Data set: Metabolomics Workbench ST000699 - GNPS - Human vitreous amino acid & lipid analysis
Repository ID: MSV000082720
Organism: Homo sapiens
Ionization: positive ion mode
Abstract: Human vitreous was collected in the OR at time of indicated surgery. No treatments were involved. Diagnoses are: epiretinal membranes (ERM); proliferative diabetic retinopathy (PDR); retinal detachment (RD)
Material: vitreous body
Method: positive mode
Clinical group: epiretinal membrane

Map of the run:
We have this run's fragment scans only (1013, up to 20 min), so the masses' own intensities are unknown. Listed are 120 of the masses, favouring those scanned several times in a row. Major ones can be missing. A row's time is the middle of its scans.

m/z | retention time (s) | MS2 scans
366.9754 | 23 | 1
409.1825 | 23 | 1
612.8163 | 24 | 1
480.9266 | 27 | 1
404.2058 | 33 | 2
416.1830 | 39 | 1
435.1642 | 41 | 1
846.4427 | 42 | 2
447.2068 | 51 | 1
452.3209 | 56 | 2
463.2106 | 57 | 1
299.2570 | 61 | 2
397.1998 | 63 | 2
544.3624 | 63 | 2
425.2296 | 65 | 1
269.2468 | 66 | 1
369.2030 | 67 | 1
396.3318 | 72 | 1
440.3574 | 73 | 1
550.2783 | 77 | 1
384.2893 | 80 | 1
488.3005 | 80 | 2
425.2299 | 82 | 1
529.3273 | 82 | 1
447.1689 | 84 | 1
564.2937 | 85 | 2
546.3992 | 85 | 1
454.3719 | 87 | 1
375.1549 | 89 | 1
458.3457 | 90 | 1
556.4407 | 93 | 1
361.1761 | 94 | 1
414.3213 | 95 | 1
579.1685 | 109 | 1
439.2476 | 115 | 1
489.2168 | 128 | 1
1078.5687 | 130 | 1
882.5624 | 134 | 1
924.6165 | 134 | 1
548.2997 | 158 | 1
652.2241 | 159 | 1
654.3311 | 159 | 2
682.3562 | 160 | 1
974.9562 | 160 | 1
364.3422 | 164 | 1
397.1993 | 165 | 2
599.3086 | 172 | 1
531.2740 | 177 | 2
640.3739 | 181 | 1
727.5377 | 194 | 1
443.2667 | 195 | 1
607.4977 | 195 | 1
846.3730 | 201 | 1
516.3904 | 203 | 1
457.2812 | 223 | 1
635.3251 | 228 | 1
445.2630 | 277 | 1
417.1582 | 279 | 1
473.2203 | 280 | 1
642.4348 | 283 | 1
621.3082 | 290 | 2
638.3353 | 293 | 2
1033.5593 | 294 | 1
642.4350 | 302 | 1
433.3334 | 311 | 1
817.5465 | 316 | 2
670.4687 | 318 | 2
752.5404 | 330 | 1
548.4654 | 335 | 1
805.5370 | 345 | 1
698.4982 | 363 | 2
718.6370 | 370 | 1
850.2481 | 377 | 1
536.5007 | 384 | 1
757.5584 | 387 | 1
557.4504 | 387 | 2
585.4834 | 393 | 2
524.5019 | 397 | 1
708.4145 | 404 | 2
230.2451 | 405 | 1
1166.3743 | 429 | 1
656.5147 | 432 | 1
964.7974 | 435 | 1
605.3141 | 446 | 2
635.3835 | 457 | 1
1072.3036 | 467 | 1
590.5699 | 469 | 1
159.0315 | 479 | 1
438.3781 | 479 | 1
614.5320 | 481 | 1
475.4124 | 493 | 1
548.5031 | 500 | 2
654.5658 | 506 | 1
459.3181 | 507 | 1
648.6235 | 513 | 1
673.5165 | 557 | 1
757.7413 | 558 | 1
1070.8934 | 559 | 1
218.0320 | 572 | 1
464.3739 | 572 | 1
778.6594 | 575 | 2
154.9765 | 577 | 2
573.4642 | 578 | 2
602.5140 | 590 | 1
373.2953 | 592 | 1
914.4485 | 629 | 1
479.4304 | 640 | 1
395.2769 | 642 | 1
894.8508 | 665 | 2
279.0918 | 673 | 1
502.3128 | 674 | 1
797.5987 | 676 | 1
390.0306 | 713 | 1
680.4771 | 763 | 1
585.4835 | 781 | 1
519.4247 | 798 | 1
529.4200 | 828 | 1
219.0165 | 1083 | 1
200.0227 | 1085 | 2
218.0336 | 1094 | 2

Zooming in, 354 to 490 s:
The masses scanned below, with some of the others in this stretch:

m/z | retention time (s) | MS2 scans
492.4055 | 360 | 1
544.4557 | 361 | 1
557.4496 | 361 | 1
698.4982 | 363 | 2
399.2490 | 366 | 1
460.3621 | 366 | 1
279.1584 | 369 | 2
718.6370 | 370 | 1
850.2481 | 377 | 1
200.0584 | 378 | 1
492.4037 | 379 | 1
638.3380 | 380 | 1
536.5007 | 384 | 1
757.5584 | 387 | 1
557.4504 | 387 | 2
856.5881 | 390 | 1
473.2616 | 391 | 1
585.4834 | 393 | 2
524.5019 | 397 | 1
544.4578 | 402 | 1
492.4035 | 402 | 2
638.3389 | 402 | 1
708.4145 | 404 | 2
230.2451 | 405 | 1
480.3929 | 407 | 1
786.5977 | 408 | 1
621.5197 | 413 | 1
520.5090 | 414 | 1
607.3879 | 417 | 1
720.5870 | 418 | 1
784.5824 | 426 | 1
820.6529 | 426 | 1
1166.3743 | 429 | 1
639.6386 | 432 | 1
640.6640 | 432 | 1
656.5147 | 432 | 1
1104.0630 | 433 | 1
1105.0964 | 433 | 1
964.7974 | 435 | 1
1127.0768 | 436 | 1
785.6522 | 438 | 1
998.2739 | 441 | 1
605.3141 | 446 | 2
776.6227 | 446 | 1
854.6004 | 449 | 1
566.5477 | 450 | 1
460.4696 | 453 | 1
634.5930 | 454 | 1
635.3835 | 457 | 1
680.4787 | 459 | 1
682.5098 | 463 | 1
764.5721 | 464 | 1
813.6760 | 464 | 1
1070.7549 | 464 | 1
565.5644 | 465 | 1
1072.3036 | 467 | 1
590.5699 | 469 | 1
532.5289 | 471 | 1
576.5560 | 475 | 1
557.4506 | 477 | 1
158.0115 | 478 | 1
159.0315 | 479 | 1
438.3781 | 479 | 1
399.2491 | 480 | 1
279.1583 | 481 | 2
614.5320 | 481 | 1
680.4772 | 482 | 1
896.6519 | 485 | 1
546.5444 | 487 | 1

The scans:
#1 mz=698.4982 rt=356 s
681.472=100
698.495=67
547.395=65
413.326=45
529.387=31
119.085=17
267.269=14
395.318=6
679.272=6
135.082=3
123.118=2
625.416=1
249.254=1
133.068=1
Best ion formula, uncertain: C42H68NO7+.
Peak formulas, by exact mass:
  119.085: C9H11+
  267.269: C18H35O+
  413.326: C24H45O5+
  529.387: C33H53O5+ loss of C9H15NO2
  681.472: C42H65O7+ loss of NH3
  698.495: C42H68NO7+ precursor
Possible structures for C42H64O7 [M+NH4]+ (probability):
  CCCCCCCCCCCCCCCCCC(=O)OCC(O)C1OC(c2ccc(C)c(C)c2)OC2COC(c3ccc(C)c(C)c3)OC21 (0.23)
  none of these (0.77)

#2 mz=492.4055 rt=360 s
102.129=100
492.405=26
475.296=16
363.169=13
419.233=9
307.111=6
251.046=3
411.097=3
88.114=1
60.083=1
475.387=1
Fragments with one fitting formula: 102.129 C6H16N+. Tentative formulas, best first: C30H54NO4+ 0.20. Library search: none.

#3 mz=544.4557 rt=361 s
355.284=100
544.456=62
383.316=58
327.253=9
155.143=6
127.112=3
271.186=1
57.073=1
Ion formula C31H62NO6+; adduct and structure open.
Peak formulas, by exact mass:
  155.143: C10H19O+
  327.253: C19H35O4+
  355.284: C21H39O4+ loss of C10H23NO2
  383.316: C23H43O4+ loss of C8H19NO2
  544.456: C31H62NO6+ precursor

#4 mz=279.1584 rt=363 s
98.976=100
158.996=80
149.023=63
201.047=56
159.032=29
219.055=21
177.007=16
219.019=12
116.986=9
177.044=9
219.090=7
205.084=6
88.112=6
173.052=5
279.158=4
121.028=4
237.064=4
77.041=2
Probably not a sample metabolite as such: calcium adduct ion, CaC10H27N2O4+.

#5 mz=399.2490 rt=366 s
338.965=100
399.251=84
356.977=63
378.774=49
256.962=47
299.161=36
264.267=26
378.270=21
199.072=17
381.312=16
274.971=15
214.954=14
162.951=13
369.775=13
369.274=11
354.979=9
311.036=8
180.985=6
Best ion formula, uncertain: C18H40O7P+. Much of the strong signal is not assigned to this ion.

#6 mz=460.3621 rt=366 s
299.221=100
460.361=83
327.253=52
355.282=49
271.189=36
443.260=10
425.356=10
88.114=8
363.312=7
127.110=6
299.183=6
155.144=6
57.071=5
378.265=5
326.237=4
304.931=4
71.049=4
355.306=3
Fragments with one fitting formula: 155.144 C10H19O+, 57.071 C4H9+. No confident formula. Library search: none.

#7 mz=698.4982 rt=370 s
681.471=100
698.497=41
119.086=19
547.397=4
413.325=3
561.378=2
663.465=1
Best ion formula, uncertain: C42H68NO7+.
Peak formulas, by exact mass:
  119.086: C9H11+
  547.397: C33H55O6+ loss of C9H13NO
  681.471: C42H65O7+ loss of NH3
  698.497: C42H68NO7+ precursor

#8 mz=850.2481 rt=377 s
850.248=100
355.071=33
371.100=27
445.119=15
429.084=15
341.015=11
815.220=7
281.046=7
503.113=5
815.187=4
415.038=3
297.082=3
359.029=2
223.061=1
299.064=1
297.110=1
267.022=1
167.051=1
Reads as siloxane background ion.

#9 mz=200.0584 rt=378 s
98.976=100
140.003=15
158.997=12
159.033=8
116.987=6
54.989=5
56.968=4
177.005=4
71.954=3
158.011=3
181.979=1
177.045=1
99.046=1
Probably not a sample metabolite as such: calcium adduct ion, CaC7H14NO3+.

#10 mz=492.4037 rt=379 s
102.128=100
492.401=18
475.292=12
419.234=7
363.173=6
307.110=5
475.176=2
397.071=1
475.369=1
Fragments with one fitting formula: 102.128 C6H16N+. Tentative formulas, best first: C30H54NO4+ 0.44. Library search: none.

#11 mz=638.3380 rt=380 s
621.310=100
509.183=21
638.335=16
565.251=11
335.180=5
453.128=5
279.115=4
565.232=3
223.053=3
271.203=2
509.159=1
Best ion formula, uncertain: C33H54NO7P2+.
Peak formulas, by exact mass:
  279.115: C15H20O3P+
  335.180: C26H23+
  509.183: C25H35O7P2+ loss of C8H19N
  565.251: C29H43O7P2+ loss of C4H11N
  621.310: C33H51O7P2+ loss of NH3
  638.335: C33H54NO7P2+ precursor
Possible structures for C33H50O7P2 [M+NH4]+ (probability):
  CC(C)(C)c1ccc(OP2OCC3(CO2)COP(=O)(Oc2ccc(C(C)(C)C)cc2C(C)(C)C)OC3)c(C(C)(C)C)c1 (0.22)
  none of these (0.78)

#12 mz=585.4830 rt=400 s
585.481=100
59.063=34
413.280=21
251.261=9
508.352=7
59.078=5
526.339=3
Ion formula C33H65N2O6+; adduct and structure open. Another ion of the same compound would help confirm this.

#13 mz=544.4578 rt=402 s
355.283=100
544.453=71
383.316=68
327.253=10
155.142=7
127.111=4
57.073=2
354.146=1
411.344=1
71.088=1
Tentative formulas, best first: C31H62NO6+ 0.59. If C31H62NO6+: assigned ions: 383.316 C23H43O4+, 355.283 C21H39O4+, 327.253 C19H35O4+, 155.142 C10H19O+. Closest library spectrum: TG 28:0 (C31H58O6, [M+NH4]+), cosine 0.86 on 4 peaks; too weak to name it.

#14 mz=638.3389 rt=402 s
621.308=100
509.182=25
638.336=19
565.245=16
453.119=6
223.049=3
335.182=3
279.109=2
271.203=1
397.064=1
Best ion formula, uncertain: C33H54NO7P2+.
Peak formulas, by exact mass:
  565.245: C29H43O7P2+ loss of C4H11N
  621.308: C33H51O7P2+ loss of NH3
  638.336: C33H54NO7P2+ precursor
Possible structures for C33H50O7P2 [M+NH4]+ (probability):
  CC(C)(C)c1ccc(OP2OCC3(CO2)COP(=O)(Oc2ccc(C(C)(C)C)cc2C(C)(C)C)OC3)c(C(C)(C)C)c1 (0.22)
  none of these (0.78)

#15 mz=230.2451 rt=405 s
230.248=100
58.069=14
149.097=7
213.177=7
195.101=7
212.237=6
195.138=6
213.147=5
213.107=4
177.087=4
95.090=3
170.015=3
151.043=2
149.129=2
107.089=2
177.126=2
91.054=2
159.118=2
No confident formula. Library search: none.

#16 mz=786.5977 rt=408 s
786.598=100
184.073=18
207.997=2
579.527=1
Ion formula C44H85NO8P+; adduct and structure open.
Peak formulas, by exact mass:
  184.073: C5H15NO4P+
  786.598: C44H85NO8P+ precursor

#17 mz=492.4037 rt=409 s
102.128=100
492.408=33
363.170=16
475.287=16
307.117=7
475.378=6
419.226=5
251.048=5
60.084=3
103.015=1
Tentative formulas, best first: C30H54NO4+ 0.74. If C30H54NO4+: fragment formulas: 475.378 C30H51O4+, 102.128 C6H16N+. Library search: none.

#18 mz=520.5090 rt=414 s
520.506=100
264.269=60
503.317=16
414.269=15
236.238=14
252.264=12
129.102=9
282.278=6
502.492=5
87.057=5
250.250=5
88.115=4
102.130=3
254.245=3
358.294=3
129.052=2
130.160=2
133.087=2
Fragments are those of a ceramide. Mass fits Cer 18:1;O2/16:0, C34H67NO3, as [M+H-H2O]+.
Peak formulas, by exact mass:
  236.238: C16H30N+
  264.269: C18H34N+
  282.278: C18H36NO+
  520.506: C34H66NO2+ precursor

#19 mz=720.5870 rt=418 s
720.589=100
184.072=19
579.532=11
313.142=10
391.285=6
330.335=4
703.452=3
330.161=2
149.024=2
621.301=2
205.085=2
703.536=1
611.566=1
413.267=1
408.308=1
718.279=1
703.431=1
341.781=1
[M+H]+ of PC O-32:0, C40H82NO7P (rule-based lipid annotation).
Peak formulas, by exact mass:
  149.024: C8H5O3+
  205.085: C12H13O3+
  391.285: C24H39O4+
  413.267: C19H42O7P+
  579.532: C37H71O4+
  720.589: C40H83NO7P+ precursor

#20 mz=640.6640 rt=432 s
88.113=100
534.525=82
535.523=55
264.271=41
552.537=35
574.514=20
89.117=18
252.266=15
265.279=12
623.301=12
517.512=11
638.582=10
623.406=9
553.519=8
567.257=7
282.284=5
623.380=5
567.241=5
Reads as inorganic or metal-containing ion.

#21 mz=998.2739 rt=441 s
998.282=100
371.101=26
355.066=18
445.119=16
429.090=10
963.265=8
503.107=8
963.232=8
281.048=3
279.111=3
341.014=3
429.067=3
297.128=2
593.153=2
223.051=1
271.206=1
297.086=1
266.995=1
Reads as siloxane background ion.

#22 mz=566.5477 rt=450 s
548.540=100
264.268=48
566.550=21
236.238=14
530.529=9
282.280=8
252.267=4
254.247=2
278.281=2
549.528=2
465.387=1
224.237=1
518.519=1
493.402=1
Level 3: Cer 18:1;O2/18:0 | C36H71NO3 | [M+H]+.
Peak formulas, by exact mass:
  236.238: C16H30N+
  252.267: C17H34N+
  264.268: C18H34N+
  282.280: C18H36NO+
  530.529: C36H68NO+ loss of 2 H2O
  548.540: C36H70NO2+ loss of H2O
  566.550: C36H72NO3+ precursor

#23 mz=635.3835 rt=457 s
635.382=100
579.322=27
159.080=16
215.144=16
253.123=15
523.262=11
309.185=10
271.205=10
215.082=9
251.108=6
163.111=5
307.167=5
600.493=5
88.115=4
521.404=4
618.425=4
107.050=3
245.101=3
Losses from the precursor: C4H8 to 579.322. Fragments with one fitting formula: 107.050 C7H7O+. Tentative formulas, best first: C32H61O8P2+ 0.09. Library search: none.

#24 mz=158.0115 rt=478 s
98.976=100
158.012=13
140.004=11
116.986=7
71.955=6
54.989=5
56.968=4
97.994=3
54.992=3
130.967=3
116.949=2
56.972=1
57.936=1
Reads as inorganic or metal-containing ion.

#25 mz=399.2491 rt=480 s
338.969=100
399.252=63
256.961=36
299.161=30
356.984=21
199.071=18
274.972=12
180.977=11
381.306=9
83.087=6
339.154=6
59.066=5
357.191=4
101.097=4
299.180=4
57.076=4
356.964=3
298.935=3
Best ion formula, uncertain: C18H40O7P+.

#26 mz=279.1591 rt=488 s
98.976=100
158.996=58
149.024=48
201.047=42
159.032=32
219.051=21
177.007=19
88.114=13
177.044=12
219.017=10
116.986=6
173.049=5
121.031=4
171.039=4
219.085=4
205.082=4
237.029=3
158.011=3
Probably not a sample metabolite as such: calcium adduct ion, CaC10H27N2O4+.

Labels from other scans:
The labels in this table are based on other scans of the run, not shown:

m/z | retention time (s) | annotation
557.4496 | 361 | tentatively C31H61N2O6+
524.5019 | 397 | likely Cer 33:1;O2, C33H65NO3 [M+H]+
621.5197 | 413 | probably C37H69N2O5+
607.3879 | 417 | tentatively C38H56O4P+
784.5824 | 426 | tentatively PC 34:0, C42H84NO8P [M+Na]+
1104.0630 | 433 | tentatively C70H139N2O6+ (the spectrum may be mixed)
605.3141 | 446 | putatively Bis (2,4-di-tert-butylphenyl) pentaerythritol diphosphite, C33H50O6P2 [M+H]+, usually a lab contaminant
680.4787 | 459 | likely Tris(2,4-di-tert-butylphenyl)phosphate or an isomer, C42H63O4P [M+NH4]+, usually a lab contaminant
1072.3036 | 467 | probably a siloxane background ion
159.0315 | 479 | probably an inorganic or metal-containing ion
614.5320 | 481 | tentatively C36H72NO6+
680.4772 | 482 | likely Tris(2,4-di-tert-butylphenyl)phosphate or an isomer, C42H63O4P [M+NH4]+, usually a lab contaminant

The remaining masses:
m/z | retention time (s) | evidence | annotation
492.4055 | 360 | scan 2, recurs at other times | not assigned (perhaps background, or a peak's tail)
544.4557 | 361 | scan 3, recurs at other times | C31H62NO6+ (perhaps background, or a peak's tail)
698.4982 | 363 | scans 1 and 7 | tentatively C42H68NO7+
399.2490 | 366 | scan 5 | tentatively C18H40O7P+ (the spectrum may be mixed)
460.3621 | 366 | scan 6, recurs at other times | not assigned (perhaps background, or a peak's tail)
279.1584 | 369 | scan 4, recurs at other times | probably a calcium adduct ion (perhaps background, or a peak's tail)
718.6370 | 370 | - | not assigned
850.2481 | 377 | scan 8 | probably a siloxane background ion
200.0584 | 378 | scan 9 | probably a calcium adduct ion
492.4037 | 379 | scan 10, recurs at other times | not assigned (perhaps background, or a peak's tail)
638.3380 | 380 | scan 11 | tentatively C33H54NO7P2+
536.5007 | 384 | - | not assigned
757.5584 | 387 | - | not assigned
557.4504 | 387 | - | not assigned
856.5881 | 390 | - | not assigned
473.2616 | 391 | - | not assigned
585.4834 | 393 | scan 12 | probably C33H65N2O6+
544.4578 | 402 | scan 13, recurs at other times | not assigned (perhaps background, or a peak's tail)
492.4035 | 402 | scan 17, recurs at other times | not assigned (perhaps background, or a peak's tail)
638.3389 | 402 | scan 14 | tentatively C33H54NO7P2+
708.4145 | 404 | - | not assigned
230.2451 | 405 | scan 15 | not assigned
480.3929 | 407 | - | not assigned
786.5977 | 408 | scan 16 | C44H85NO8P+
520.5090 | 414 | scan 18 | Cer 18:1;O2/16:0, C34H67NO3 [M+H-H2O]+
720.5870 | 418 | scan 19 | PC O-32:0, C40H82NO7P [M+H]+
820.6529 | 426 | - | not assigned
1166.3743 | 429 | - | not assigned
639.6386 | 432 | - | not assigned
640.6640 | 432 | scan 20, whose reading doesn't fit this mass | not assigned
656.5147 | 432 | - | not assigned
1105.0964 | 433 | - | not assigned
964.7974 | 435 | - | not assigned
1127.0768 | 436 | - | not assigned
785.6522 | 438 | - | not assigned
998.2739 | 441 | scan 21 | probably a siloxane background ion
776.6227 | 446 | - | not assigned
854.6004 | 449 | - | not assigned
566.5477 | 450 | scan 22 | Cer 18:1;O2/18:0, C36H71NO3 [M+H]+
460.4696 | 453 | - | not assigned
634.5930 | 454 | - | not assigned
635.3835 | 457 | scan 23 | not assigned
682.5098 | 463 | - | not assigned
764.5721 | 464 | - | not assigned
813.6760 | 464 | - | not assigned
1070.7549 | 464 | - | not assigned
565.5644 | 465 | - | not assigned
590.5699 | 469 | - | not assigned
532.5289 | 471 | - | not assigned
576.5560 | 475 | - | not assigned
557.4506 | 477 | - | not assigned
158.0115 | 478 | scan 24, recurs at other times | probably an inorganic or metal-containing ion (perhaps background, or a peak's tail)
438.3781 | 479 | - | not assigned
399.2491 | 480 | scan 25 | tentatively C18H40O7P+
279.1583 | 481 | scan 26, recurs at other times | probably a calcium adduct ion (perhaps background, or a peak's tail)
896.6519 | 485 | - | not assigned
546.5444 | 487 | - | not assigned